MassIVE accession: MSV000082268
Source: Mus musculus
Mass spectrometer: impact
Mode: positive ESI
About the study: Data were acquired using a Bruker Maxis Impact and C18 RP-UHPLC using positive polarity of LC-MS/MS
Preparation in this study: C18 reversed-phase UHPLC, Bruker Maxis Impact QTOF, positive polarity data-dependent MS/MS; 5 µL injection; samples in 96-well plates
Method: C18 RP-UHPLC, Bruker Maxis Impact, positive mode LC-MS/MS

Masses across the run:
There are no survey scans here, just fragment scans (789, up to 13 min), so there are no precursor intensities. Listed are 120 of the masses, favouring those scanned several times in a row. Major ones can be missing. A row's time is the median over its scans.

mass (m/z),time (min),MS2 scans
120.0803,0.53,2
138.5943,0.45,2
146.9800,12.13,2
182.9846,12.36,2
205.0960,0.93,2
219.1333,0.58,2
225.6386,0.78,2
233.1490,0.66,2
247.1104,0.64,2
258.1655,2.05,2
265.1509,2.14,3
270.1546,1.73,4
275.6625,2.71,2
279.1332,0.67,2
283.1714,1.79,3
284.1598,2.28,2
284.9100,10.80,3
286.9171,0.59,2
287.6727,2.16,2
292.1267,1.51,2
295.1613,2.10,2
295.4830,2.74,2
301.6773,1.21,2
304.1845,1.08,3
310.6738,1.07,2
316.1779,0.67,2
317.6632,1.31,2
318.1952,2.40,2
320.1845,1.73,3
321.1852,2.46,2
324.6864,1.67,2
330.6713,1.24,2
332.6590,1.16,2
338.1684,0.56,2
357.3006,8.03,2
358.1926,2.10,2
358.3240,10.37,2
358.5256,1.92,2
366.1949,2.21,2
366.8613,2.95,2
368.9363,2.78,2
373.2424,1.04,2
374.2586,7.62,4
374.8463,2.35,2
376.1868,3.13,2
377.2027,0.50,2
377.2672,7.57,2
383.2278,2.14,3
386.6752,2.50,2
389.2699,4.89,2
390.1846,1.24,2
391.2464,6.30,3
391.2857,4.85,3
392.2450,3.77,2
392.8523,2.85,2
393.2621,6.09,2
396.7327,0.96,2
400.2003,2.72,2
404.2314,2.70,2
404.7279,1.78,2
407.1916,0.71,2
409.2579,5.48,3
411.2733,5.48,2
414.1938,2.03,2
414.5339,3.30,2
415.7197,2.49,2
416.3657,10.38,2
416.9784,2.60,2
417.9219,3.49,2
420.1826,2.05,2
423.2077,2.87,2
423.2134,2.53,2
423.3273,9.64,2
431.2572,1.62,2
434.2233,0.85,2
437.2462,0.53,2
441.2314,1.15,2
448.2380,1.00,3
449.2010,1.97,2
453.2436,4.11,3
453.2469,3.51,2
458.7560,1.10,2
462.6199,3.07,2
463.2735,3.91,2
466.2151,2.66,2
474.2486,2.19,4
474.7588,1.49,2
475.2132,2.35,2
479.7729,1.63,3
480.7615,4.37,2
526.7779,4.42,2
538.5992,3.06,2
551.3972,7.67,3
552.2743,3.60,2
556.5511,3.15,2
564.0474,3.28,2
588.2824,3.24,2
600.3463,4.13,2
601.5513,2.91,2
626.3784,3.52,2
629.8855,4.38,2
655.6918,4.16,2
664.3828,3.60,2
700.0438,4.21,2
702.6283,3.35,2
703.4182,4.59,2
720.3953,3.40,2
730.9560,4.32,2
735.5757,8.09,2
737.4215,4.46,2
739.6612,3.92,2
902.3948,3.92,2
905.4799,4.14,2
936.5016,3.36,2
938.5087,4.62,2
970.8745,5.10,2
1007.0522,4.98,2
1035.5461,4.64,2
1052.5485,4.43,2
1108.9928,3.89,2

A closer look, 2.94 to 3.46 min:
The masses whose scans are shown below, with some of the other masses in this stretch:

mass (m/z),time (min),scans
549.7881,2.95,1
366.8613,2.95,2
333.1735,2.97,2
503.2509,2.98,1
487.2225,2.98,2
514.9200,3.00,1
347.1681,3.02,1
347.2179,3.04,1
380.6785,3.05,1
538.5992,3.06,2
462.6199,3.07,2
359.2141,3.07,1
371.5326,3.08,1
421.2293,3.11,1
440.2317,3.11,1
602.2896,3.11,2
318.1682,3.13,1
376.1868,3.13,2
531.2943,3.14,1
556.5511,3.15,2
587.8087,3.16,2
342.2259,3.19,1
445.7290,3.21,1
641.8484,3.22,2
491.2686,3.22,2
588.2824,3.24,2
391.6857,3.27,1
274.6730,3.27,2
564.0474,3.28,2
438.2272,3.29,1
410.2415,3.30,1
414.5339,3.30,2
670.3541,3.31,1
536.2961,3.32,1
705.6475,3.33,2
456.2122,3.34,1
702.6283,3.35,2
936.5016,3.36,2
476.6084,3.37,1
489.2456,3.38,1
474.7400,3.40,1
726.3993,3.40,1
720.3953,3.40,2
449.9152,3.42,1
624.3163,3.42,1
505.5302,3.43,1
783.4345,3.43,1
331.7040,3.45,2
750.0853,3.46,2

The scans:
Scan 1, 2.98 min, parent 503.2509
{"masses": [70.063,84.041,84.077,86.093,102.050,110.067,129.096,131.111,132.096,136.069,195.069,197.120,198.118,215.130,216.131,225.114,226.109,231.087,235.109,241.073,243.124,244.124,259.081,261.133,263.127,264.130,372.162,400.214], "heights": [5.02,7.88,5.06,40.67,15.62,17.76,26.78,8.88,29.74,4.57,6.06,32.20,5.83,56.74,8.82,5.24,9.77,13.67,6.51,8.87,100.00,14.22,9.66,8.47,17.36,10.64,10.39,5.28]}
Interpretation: Tentative composition C25H35N4O7+.
Peak assignments: 400.214 C23H30NO5+ | 372.162 C15H24N4O7+• | 263.127 C15H19O4+ | 261.133 C12H21O6+ | 259.081 C11H15O7+ | 241.073 C12H9N4O2+ | 225.114 C13H13N4+ | 215.130 C12H15N4+ | 197.120 C14H15N+•

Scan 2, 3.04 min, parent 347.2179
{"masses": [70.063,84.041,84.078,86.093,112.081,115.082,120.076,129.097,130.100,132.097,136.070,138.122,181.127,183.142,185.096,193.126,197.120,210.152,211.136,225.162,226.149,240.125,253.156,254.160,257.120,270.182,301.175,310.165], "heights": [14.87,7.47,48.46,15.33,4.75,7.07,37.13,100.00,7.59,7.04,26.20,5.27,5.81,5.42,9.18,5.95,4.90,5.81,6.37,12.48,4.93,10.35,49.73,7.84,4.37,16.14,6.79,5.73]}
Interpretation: Tentative composition C16H31N2O6+. Much of the strong signal is not assigned to this ion.

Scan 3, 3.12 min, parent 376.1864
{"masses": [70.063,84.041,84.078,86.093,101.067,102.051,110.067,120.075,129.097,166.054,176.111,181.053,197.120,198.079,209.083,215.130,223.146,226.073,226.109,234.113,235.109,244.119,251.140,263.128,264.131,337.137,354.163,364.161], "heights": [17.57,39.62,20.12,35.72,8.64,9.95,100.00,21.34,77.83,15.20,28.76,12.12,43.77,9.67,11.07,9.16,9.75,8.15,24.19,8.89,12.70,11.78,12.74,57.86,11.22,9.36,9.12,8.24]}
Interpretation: Tentative composition C19H26N3O5+. Another ion of the same compound would help confirm this.

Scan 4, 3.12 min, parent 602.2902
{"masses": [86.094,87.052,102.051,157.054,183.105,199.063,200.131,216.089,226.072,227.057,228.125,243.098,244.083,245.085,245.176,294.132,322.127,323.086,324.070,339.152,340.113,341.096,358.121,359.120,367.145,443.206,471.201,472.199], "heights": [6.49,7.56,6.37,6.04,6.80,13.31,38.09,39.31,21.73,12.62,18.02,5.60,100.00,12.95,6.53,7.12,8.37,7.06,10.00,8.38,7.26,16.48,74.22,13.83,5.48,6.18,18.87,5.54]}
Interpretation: Ranked ion formulas (unconfirmed): C31H44N3O7S+ 0.14.

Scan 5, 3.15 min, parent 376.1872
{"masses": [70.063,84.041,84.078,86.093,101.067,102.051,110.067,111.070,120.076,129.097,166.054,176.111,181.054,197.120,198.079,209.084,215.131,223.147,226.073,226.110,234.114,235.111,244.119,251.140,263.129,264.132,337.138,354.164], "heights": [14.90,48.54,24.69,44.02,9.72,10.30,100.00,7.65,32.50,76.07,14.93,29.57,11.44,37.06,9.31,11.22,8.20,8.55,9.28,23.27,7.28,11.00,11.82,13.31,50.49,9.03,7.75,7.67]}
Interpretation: Tentative composition C19H26N3O5+. Another ion of the same compound would help confirm this.

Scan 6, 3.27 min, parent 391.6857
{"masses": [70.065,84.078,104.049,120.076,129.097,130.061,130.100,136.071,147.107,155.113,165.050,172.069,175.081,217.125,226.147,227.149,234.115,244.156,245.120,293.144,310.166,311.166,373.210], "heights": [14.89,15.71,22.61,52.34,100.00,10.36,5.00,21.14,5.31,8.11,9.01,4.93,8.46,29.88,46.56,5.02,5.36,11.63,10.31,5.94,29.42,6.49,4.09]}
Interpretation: By mass alone: 104.049 C7H6N+, 70.065 C4H8N+.

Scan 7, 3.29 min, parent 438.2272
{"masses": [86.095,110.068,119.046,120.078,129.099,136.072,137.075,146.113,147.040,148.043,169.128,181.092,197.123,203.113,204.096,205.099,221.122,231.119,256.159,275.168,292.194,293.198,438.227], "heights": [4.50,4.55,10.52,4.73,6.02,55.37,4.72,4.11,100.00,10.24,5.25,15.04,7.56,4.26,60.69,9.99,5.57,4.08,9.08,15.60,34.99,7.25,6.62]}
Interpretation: Tentative composition C26H32NO5+. Much of the strong signal is not assigned to this ion.

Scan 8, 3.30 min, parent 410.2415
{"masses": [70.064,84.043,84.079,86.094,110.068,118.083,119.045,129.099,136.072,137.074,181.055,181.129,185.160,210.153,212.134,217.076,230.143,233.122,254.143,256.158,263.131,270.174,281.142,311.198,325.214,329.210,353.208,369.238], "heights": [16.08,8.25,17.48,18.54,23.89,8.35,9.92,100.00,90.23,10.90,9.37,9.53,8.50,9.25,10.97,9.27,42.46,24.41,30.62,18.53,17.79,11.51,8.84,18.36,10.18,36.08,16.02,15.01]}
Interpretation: Tentative composition C19H32N5O5+. Another ion of the same compound would help confirm this.

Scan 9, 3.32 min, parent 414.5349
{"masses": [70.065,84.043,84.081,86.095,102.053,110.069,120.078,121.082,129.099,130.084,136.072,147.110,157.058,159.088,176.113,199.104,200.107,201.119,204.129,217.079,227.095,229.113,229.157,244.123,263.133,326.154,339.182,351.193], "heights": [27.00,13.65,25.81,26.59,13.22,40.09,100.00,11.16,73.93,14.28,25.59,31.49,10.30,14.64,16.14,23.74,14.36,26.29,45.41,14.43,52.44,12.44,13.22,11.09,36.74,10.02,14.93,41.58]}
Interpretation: By mass alone: 84.081 C5H10N+, 70.065 C4H8N+. Often a marker: 84.081 (lysine or pipecolate immonium), 70.065 (proline immonium); isomers are possible.

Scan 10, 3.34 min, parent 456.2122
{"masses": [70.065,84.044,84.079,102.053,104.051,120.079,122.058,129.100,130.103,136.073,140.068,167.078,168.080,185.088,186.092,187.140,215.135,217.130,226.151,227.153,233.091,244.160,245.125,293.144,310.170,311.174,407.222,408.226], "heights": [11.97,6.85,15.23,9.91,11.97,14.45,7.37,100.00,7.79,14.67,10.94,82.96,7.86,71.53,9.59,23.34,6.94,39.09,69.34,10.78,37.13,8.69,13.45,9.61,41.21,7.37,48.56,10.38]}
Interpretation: By mass alone: 84.044 C4H6NO+, 70.065 C4H8N+.

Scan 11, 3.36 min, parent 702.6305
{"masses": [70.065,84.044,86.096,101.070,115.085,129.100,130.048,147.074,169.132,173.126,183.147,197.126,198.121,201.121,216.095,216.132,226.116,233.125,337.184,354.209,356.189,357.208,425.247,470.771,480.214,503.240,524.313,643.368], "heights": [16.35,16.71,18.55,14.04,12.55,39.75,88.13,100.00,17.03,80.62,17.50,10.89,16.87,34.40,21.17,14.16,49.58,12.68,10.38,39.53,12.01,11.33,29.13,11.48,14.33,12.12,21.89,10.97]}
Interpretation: By mass alone: 101.070 C4H9N2O+, 86.096 C5H12N+, 84.044 C4H6NO+, 70.065 C4H8N+. Often a marker: 86.096 (leucine or isoleucine immonium), 84.044 (glutamate or glutamine fragment), 70.065 (proline immonium); isomers are possible.

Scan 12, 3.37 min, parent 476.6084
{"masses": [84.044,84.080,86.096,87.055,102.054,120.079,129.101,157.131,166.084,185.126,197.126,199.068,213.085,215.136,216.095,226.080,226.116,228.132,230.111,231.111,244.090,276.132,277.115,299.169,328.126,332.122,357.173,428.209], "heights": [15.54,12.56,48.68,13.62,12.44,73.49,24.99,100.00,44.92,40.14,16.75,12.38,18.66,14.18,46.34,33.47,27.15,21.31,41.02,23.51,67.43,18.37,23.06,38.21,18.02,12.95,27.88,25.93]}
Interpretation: By mass alone: 87.055 C3H7N2O+, 86.096 C5H12N+, 84.044 C4H6NO+. Often a marker: 86.096 (leucine or isoleucine immonium), 84.044 (glutamate or glutamine fragment); isomers are possible.

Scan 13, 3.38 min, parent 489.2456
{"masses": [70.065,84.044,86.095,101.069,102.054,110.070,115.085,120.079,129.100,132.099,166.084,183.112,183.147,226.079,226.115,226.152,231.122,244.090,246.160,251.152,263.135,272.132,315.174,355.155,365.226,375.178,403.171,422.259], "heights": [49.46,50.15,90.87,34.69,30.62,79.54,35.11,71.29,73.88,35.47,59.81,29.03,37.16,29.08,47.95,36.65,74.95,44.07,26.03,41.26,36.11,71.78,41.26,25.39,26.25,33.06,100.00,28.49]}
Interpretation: By mass alone: 84.044 C4H6NO+, 70.065 C4H8N+. Often a marker: 84.044 (glutamate or glutamine fragment), 70.065 (proline immonium); isomers are possible.

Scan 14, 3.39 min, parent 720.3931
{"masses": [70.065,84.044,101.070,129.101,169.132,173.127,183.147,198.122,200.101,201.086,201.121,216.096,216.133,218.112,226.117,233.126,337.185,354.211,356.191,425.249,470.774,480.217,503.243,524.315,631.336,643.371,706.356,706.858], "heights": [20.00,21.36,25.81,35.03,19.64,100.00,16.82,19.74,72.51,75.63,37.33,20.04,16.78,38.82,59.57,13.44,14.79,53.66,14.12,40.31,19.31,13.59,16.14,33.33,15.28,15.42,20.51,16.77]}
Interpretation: By mass alone: 101.070 C4H9N2O+, 84.044 C4H6NO+, 70.065 C4H8N+. Often a marker: 84.044 (glutamate or glutamine fragment), 70.065 (proline immonium); isomers are possible.

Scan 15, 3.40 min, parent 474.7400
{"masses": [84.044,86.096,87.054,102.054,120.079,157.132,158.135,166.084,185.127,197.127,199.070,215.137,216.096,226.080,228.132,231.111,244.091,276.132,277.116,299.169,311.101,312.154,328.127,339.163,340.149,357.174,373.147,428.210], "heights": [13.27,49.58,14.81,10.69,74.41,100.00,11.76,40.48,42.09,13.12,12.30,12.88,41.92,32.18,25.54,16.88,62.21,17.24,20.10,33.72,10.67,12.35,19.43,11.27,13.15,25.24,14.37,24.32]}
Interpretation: By mass alone: 87.054 C3H7N2O+, 86.096 C5H12N+, 84.044 C4H6NO+. Often a marker: 86.096 (leucine or isoleucine immonium); isomers are possible.

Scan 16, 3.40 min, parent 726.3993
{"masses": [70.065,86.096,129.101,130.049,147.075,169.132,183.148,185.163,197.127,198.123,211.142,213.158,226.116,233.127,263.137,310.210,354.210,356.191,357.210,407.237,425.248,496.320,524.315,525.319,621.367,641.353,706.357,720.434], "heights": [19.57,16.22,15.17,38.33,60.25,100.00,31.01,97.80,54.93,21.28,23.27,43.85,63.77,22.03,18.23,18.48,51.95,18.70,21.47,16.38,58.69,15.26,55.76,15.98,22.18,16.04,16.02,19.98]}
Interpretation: By mass alone: 86.096 C5H12N+, 70.065 C4H8N+. Often a marker: 86.096 (leucine or isoleucine immonium), 70.065 (proline immonium); isomers are possible.

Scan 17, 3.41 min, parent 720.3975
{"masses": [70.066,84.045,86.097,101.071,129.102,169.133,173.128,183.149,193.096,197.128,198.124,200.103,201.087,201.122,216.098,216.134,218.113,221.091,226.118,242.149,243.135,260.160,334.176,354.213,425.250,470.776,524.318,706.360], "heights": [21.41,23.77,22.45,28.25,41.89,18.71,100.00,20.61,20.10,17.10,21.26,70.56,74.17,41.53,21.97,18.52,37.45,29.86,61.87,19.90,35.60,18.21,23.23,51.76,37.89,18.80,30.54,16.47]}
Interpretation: By mass alone: 101.071 C4H9N2O+, 86.097 C5H12N+, 84.045 C4H6NO+, 70.066 C4H8N+. Often a marker: 86.097 (leucine or isoleucine immonium), 84.045 (glutamate or glutamine fragment), 70.066 (proline immonium); isomers are possible.

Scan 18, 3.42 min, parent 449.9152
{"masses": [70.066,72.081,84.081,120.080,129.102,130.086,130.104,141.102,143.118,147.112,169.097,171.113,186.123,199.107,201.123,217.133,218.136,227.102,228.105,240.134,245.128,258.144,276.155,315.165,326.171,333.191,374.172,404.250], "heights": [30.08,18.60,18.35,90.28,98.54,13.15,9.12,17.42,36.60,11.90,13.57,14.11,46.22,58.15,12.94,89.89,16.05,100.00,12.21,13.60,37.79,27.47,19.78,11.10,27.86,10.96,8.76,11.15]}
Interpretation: By mass alone: 147.112 C6H15N2O2+, 130.086 C6H12NO2+, 84.081 C5H10N+, 72.081 C4H10N+, 70.066 C4H8N+. Often a marker: 84.081 (lysine or pipecolate immonium), 70.066 (proline immonium); isomers are possible.

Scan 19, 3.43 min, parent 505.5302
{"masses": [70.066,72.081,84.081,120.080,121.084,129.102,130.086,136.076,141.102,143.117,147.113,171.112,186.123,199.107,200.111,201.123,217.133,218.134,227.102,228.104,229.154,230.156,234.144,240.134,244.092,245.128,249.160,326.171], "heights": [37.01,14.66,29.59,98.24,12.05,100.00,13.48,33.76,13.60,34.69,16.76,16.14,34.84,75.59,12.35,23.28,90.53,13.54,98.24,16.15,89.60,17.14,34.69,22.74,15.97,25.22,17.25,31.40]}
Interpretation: By mass alone: 147.113 C6H15N2O2+, 84.081 C5H10N+, 72.081 C4H10N+, 70.066 C4H8N+. Often a marker: 84.081 (lysine or pipecolate immonium), 70.066 (proline immonium); isomers are possible.

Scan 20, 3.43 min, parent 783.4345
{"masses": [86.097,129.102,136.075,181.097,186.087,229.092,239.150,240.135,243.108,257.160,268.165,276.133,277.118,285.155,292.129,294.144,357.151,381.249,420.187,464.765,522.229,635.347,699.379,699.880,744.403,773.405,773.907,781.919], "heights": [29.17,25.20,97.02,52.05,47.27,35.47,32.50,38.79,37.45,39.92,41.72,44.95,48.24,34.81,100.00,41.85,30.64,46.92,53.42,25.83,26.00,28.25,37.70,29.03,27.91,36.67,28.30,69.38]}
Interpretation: By mass alone: 86.097 C5H12N+. Often a marker: 86.097 (leucine or isoleucine immonium); isomers are possible.

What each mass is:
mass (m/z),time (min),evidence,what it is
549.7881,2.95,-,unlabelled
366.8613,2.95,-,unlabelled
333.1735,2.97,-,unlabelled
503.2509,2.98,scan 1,tentatively C25H35N4O7+
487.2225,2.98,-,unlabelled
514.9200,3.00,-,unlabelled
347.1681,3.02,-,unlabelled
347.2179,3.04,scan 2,tentatively C16H31N2O6+ (the spectrum may be mixed)
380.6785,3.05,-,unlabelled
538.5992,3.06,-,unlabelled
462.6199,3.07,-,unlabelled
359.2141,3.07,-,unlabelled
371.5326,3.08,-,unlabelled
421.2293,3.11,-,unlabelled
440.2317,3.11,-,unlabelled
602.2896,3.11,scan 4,unlabelled
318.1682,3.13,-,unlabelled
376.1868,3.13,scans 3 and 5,tentatively C19H26N3O5+
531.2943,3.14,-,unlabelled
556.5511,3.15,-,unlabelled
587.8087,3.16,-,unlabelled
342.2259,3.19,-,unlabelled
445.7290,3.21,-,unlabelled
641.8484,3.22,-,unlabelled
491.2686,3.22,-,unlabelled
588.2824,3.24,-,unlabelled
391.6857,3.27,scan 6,unlabelled
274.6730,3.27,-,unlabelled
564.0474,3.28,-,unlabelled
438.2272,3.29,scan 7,tentatively C26H32NO5+ (the spectrum may be mixed)
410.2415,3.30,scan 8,tentatively C19H32N5O5+
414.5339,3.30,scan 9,unlabelled
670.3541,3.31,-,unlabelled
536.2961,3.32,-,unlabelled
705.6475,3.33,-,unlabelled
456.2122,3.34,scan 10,unlabelled
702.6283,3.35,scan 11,unlabelled
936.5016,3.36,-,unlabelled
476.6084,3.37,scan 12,unlabelled
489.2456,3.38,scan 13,unlabelled
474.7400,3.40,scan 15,unlabelled
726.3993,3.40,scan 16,unlabelled
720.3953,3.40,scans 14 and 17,unlabelled
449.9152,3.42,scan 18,unlabelled
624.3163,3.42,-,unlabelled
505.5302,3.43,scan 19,unlabelled
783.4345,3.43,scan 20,unlabelled
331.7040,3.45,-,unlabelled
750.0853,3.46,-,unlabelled